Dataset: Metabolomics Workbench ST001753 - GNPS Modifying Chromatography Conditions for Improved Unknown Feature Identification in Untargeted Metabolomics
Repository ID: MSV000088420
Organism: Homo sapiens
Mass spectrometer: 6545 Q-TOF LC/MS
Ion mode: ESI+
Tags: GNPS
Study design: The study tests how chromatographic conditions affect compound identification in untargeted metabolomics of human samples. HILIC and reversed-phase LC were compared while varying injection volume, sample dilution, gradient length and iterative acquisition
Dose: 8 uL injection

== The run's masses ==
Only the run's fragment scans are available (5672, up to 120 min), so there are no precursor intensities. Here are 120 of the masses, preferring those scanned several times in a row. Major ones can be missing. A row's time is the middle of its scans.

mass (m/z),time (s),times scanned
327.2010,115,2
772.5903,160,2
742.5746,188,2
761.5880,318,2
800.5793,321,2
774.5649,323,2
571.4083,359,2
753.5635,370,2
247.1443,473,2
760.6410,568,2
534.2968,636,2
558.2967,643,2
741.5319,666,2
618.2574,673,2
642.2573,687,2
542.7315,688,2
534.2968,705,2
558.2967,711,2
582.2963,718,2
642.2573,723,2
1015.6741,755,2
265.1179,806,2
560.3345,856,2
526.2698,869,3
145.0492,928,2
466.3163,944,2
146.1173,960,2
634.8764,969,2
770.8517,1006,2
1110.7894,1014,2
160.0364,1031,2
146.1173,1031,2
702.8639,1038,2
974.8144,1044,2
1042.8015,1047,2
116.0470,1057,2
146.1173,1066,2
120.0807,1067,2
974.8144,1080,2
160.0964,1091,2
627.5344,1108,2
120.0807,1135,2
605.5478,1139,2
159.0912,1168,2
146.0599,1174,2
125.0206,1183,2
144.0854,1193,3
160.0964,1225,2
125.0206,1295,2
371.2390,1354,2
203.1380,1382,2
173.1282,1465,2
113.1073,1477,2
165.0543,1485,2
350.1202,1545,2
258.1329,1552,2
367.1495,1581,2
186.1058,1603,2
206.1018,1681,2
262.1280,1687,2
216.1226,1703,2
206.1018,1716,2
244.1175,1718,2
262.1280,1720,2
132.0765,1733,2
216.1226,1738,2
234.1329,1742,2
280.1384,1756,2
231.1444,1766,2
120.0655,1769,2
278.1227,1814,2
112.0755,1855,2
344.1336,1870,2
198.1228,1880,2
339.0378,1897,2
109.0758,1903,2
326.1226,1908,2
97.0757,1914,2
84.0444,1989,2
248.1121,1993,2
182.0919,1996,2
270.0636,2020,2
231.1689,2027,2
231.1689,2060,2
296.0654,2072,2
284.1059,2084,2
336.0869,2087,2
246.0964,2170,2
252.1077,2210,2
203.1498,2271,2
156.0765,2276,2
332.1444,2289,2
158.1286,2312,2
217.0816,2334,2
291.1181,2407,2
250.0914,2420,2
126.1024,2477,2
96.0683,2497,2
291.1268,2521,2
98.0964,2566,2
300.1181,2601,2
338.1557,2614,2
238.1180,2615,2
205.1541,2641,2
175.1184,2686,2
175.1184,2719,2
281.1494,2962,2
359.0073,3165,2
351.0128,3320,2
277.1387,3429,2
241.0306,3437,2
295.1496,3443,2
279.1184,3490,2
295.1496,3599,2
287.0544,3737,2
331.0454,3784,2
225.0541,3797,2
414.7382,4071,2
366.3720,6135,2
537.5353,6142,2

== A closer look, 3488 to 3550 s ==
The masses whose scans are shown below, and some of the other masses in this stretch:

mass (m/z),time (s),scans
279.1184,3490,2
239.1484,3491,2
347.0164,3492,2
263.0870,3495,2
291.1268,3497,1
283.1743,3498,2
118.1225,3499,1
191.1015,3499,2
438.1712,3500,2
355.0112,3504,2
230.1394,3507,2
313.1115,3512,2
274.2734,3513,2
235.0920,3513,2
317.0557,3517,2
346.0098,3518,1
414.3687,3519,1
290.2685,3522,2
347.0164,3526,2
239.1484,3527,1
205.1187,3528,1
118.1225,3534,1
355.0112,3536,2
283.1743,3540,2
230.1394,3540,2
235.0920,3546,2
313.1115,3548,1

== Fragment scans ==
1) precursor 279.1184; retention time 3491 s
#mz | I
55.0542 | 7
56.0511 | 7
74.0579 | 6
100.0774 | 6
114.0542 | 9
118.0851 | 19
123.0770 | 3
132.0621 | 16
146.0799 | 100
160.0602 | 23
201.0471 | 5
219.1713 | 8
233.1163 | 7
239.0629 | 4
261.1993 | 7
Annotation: Low-mass fragments fit 114.0542 C5H8NO2+, 55.0542 C4H7+.

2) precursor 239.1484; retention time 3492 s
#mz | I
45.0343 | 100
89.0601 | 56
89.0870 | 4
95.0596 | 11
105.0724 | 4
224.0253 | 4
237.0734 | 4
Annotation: Ion formula probably C10H23O6+. (p = 0.51).
Candidates for C10H22O6 [M+H]+, with the chance of each: pentaethylene glycol, OCCOCCOCCOCCOCCO: 0.36; something else: 0.64
Peak formulas, by exact mass: 45.0343 C2H5O+; 89.0601 C4H9O2+

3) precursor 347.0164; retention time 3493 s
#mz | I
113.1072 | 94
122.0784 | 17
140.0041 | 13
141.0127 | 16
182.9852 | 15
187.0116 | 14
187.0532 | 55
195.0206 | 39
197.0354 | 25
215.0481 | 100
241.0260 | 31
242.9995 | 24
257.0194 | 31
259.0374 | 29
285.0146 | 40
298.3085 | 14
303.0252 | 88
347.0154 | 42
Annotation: Ion formula probably C17H8NaO7+. This scan alone may not settle the call. (p = 0.64)

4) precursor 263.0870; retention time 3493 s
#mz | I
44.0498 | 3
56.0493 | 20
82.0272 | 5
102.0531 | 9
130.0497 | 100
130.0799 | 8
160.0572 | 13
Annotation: Ion formula probably C9H15N2O7+. The call may need more than this one scan. (p = 0.73).
Candidates for C9H14N2O7 [M+H]+, with the chance of each: O=CN(CCN(CC(=O)O)CC(=O)O)CC(=O)O (in silico): 0.14; something else: 0.86
Peak formulas, by exact mass: 56.0493 C3H6N+; 130.0497 C5H8NO3+

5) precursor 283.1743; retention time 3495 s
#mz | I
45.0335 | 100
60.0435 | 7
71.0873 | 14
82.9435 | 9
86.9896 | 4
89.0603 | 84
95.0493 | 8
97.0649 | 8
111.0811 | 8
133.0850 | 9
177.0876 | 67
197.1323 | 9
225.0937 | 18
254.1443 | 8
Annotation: [M+H]+ of C12H26O7; best candidate, uncertain: Hexaethylene glycol, OCCOCCOCCOCCOCCOCCO. (p = 0.66). Likely class: Organooxygen compounds. This scan alone may not settle the call.
Candidates for C12H26O7 [M+H]+, with the chance of each: Hexaethylene glycol, OCCOCCOCCOCCOCCOCCO: 0.66; something else: 0.34
Peak formulas, by exact mass: 45.0335 C2H5O+; 89.0603 C4H9O2+; 95.0493 C6H7O+; 97.0649 C6H9O+; 111.0811 C7H11O+; 133.0850 C6H13O3+

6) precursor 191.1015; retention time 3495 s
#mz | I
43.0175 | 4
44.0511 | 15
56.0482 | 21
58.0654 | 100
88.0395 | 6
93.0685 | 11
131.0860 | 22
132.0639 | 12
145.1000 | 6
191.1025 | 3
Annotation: Ion formula probably C7H15N2O4+. The call may need more than this one scan. (p = 0.80).
Peak formulas, by exact mass: 43.0175 C2H3O+; 58.0654 C3H8N+; 88.0395 C3H6NO2+; 191.1025 C7H15N2O4+ (precursor)

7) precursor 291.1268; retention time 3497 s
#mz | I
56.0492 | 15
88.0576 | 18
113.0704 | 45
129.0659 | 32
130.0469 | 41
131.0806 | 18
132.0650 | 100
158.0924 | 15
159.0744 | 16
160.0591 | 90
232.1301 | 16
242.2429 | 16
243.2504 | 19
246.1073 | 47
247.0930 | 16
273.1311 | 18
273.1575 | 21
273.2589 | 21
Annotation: Low-mass fragments fit 132.0650 C5H10NO3+, 131.0806 C5H11N2O2+, 113.0704 C5H9N2O+, 56.0492 C3H6N+.

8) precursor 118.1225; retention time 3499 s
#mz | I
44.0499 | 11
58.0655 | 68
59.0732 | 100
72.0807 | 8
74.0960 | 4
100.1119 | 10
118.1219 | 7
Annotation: [M+H]+ of C6H15NO, probably N,N-Diethylethanolamine, CCN(CC)CCO. (p = 0.80). Likely class: Organonitrogen compounds.
Candidates for C6H15NO [M+H]+, with the chance of each: N,N-Diethylethanolamine, CCN(CC)CCO: 0.80; something else: 0.20
Peak formulas, by exact mass: 44.0499 C2H6N+; 58.0655 C3H8N+; 72.0807 C4H10N+; 74.0960 C4H12N+; 100.1119 C6H14N+; 118.1219 C6H16NO+ (precursor)

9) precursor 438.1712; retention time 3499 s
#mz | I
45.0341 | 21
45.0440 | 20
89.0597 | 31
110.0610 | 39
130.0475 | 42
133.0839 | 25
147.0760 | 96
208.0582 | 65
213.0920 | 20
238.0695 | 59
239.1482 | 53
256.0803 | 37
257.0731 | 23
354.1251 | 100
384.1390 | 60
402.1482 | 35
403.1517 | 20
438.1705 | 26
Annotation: Ion formula probably C16H28N3O11+. (p = 0.57).
Peak formulas, by exact mass: 45.0341 C2H5O+; 89.0597 C4H9O2+; 147.0760 C5H11N2O3+; 213.0920 C14H13O2+; 238.0695 C11H12NO5+; 239.1482 C10H23O6+; 256.0803 C11H14NO6+; 384.1390 C16H22N3O8+; 402.1482 C16H24N3O9+; 438.1705 C16H28N3O11+ (precursor)

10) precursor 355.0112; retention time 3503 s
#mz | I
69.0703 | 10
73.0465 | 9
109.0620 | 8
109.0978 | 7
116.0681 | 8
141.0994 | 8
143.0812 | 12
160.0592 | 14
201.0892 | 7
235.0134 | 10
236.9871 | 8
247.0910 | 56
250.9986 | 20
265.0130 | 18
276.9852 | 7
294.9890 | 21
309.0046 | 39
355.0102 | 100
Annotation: Neutral losses: CH2O2 to 309.0046, C2H4O2 to 294.9890. Low-mass fragments fit 143.0812 C6H11N2O2+, 69.0703 C5H9+. Ranked ion formulas (unconfirmed): C14H16BrN2O2S+, score 0.17.

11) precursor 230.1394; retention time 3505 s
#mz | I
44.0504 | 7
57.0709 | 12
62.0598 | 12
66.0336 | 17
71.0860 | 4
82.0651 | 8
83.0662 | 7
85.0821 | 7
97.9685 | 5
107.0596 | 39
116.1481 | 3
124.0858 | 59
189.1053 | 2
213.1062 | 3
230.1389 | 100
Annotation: Ion formula probably C12H16N5+. (p = 0.84).
Peak formulas, by exact mass: 44.0504 C2H6N+; 66.0336 C4H4N+; 71.0860 C5H11+; 82.0651 C5H8N+; 107.0596 C6H7N2+; 124.0858 C6H10N3+; 230.1389 C12H16N5+ (precursor)

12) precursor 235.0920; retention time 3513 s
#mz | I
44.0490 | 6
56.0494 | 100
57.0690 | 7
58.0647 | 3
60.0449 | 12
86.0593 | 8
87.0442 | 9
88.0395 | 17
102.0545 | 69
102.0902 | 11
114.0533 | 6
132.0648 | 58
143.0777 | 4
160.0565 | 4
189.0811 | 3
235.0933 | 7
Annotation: [M+H]+ of C8H14N2O6; a weak lead is Ethylenediaminetriacetic acid, O=C(O)CNCCN(CC(=O)O)CC(=O)O or something close to it. (p = 0.52). Likely class: Carboxylic acids and derivatives.
Candidates for C8H14N2O6 [M+H]+, with the chance of each: Ethylenediaminetriacetic acid, O=C(O)CNCCN(CC(=O)O)CC(=O)O: 0.40; something else: 0.60
Peak formulas, by exact mass: 44.0490 C2H6N+; 56.0494 C3H6N+; 57.0690 C4H9+; 60.0449 C2H6NO+; 86.0593 C4H8NO+; 87.0442 C4H7O2+; 88.0395 C3H6NO2+; 102.0545 C4H8NO2+; 132.0648 C5H10NO3+; 235.0933 C8H15N2O6+ (precursor)

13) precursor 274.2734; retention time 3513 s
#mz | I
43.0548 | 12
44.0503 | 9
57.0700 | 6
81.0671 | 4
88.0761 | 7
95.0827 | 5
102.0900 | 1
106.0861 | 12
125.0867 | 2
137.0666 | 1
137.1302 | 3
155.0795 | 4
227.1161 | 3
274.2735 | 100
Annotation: The ion is C16H36NO2+. (p = 0.99).
Peak formulas, by exact mass: 43.0548 C3H7+; 44.0503 C2H6N+; 57.0700 C4H9+; 88.0761 C4H10NO+; 106.0861 C4H12NO2+; 274.2735 C16H36NO2+ (precursor)

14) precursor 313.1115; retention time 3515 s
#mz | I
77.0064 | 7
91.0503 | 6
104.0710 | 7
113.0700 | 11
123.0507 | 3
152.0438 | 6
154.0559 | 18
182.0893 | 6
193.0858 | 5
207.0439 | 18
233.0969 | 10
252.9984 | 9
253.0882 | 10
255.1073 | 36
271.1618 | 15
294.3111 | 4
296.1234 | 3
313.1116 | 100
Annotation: Ion formula probably C10H18N4NaO6+. This scan alone may not settle the call.

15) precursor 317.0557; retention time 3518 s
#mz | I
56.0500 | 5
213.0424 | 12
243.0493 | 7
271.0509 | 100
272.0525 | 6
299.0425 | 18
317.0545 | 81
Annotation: Neutral losses: CH2O2 to 271.0509. Ranked ion formulas (unconfirmed): C13H14N2NaO4S+, score 0.13; C10H13N4O6S+, score 0.10.

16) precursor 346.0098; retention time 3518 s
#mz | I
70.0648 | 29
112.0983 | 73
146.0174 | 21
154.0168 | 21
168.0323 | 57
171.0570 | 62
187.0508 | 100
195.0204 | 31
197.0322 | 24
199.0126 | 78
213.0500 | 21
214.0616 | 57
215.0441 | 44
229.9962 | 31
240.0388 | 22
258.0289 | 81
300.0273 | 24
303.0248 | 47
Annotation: Low-mass fragments fit 70.0648 C4H8N+.

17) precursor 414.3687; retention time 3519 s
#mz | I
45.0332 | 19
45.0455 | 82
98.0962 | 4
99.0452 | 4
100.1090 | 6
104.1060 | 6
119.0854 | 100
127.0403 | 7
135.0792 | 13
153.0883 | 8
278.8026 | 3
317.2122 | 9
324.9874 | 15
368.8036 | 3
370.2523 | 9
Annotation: Low-mass fragments fit 119.0854 C9H11+, 104.1060 C5H14NO+, 45.0332 C2H5O+. Ranked ion formulas (unconfirmed): C23H48N3O3+, score 0.49.

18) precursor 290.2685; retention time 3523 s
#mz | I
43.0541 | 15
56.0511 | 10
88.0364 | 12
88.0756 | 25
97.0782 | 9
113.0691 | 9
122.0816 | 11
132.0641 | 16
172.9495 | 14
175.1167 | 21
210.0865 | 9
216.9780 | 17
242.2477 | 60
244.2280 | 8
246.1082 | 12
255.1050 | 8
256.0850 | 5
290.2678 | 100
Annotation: Ion C16H36NO3+, likely [M+H]+ of C16H35NO3; structure open.

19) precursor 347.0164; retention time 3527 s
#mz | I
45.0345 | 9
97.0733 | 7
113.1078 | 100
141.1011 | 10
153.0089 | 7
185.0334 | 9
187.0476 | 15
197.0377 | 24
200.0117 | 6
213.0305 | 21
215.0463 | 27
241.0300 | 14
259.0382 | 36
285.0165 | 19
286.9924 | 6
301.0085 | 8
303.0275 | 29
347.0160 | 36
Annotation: Neutral losses: CO2 to 303.0275. Low-mass fragments fit 113.1078 C6H13N2+, 45.0345 C2H5O+. Ranked ion formulas (unconfirmed): C9H14N2NaO7P2+, score 0.08.

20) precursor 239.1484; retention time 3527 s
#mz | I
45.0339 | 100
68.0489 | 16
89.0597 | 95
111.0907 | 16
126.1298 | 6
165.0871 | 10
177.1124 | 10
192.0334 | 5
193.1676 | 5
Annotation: [M+H]+ of C10H22O6; best candidate, uncertain: pentaethylene glycol, OCCOCCOCCOCCOCCO. (p = 0.61). Likely class: Organooxygen compounds. This scan alone may not settle the call.
Candidates for C10H22O6 [M+H]+, with the chance of each: pentaethylene glycol, OCCOCCOCCOCCOCCO: 0.61; something else: 0.39
Peak formulas, by exact mass: 45.0339 C2H5O+; 89.0597 C4H9O2+; 177.1124 C8H17O4+

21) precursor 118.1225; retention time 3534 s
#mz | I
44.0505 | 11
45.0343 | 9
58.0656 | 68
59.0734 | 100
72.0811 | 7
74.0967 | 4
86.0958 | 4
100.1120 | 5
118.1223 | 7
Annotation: [M+H]+ of C6H15NO, probably N,N-Diethylethanolamine, CCN(CC)CCO. (p = 0.80). Likely class: Organonitrogen compounds.
Candidates for C6H15NO [M+H]+, with the chance of each: N,N-Diethylethanolamine, CCN(CC)CCO: 0.80; something else: 0.20
Peak formulas, by exact mass: 44.0505 C2H6N+; 45.0343 C2H5O+; 58.0656 C3H8N+; 72.0811 C4H10N+; 74.0967 C4H12N+; 86.0958 C5H12N+; 100.1120 C6H14N+; 118.1223 C6H16NO+ (precursor)

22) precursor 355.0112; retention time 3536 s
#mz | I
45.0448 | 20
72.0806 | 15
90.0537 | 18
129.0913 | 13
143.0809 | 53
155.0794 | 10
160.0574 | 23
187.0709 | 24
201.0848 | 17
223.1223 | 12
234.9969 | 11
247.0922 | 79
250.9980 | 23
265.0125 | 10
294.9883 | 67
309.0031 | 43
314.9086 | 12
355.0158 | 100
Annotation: Low-mass fragments fit 143.0809 C6H11N2O2+, 129.0913 C7H13O2+, 72.0806 C4H10N+.

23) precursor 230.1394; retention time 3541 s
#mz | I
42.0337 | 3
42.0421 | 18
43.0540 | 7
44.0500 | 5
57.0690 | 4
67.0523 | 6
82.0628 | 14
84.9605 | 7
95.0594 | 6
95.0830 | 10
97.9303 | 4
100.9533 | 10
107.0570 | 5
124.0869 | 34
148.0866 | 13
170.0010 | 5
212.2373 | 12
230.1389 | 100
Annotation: The ion is C12H16N5+. This scan alone may not settle the call.

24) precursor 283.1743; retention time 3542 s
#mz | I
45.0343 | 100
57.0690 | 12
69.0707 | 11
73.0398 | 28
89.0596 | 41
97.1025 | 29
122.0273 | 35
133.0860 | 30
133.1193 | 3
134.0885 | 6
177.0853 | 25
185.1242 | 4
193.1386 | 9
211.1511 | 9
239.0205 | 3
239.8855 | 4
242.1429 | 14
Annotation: Ion C12H27O7+, likely [M+H]+ of C12H26O7; structure open. (p = 0.76).
Candidates for C12H26O7 [M+H]+, with the chance of each: Hexaethylene glycol, OCCOCCOCCOCCOCCOCCO: 0.39; something else: 0.61
Peak formulas, by exact mass: 45.0343 C2H5O+; 57.0690 C4H9+; 69.0707 C5H9+; 89.0596 C4H9O2+; 133.0860 C6H13O3+

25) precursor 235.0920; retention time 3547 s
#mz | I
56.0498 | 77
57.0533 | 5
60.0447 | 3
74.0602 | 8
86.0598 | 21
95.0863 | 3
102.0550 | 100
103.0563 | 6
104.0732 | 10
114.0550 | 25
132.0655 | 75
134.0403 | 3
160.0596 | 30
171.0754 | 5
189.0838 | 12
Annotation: [M+H]+ of C8H14N2O6; best candidate, uncertain: Ethylenediaminetriacetic acid, O=C(O)CNCCN(CC(=O)O)CC(=O)O. (p = 0.69). Likely class: Carboxylic acids and derivatives.
Candidates for C8H14N2O6 [M+H]+, with the chance of each: Ethylenediaminetriacetic acid, O=C(O)CNCCN(CC(=O)O)CC(=O)O: 0.69; something else: 0.31
Peak formulas, by exact mass: 56.0498 C3H6N+; 74.0602 C3H8NO+; 86.0598 C4H8NO+; 102.0550 C4H8NO2+; 114.0550 C5H8NO2+; 132.0655 C5H10NO3+; 160.0596 C6H10NO4+; 171.0754 C7H11N2O3+

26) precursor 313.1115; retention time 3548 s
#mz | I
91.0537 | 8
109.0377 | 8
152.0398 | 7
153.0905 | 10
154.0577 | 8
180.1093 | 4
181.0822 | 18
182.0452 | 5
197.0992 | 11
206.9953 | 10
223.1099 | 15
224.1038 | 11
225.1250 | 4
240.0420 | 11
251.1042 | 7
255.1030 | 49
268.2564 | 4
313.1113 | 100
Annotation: Ion formula probably C10H18N4NaO6+. This scan alone may not settle the call.

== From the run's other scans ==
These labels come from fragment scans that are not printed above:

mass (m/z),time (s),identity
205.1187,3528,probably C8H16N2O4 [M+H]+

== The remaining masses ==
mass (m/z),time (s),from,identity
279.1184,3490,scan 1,not assigned
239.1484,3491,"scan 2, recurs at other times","tentatively C10H23O6+ (perhaps background, or a peak's tail)"
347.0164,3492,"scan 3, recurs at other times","tentatively C17H8NaO7+ (perhaps background, or a peak's tail)"
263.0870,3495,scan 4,tentatively C9H15N2O7+
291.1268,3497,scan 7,not assigned
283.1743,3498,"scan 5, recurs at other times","tentatively Hexaethylene glycol, C12H26O7 [M+H]+, usually a lab contaminant (perhaps background, or a peak's tail)"
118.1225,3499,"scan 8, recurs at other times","likely N,N-Diethylethanolamine, C6H15NO [M+H]+, usually a lab contaminant (perhaps background, or a peak's tail)"
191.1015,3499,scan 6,tentatively C7H15N2O4+
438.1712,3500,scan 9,tentatively C16H28N3O11+
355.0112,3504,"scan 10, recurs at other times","not assigned (perhaps background, or a peak's tail)"
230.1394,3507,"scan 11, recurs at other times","tentatively C12H16N5+ (perhaps background, or a peak's tail)"
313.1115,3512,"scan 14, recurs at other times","tentatively C10H18N4NaO6+ (perhaps background, or a peak's tail)"
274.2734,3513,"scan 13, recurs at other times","C16H36NO2+ (perhaps background, or a peak's tail)"
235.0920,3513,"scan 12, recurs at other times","tentatively Ethylenediaminetriacetic acid or an isomer, C8H14N2O6 [M+H]+ (perhaps background, or a peak's tail)"
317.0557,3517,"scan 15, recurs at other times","not assigned (perhaps background, or a peak's tail)"
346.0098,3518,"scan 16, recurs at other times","not assigned (perhaps background, or a peak's tail)"
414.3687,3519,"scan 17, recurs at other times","not assigned (perhaps background, or a peak's tail)"
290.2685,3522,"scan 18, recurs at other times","probably C16H35NO3 [M+H]+ (perhaps background, or a peak's tail)"
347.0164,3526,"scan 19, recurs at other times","not assigned (perhaps background, or a peak's tail)"
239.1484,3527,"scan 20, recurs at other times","tentatively pentaethylene glycol, C10H22O6 [M+H]+, usually a lab contaminant (perhaps background, or a peak's tail)"
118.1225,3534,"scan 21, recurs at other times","likely N,N-Diethylethanolamine, C6H15NO [M+H]+, usually a lab contaminant (perhaps background, or a peak's tail)"
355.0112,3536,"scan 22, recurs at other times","not assigned (perhaps background, or a peak's tail)"
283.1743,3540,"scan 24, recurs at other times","probably C12H26O7 [M+H]+ (perhaps background, or a peak's tail)"
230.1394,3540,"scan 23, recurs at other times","probably C12H16N5+ (perhaps background, or a peak's tail)"
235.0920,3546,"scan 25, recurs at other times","tentatively Ethylenediaminetriacetic acid, C8H14N2O6 [M+H]+ (perhaps background, or a peak's tail)"
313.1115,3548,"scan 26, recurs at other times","tentatively C10H18N4NaO6+ (perhaps background, or a peak's tail)"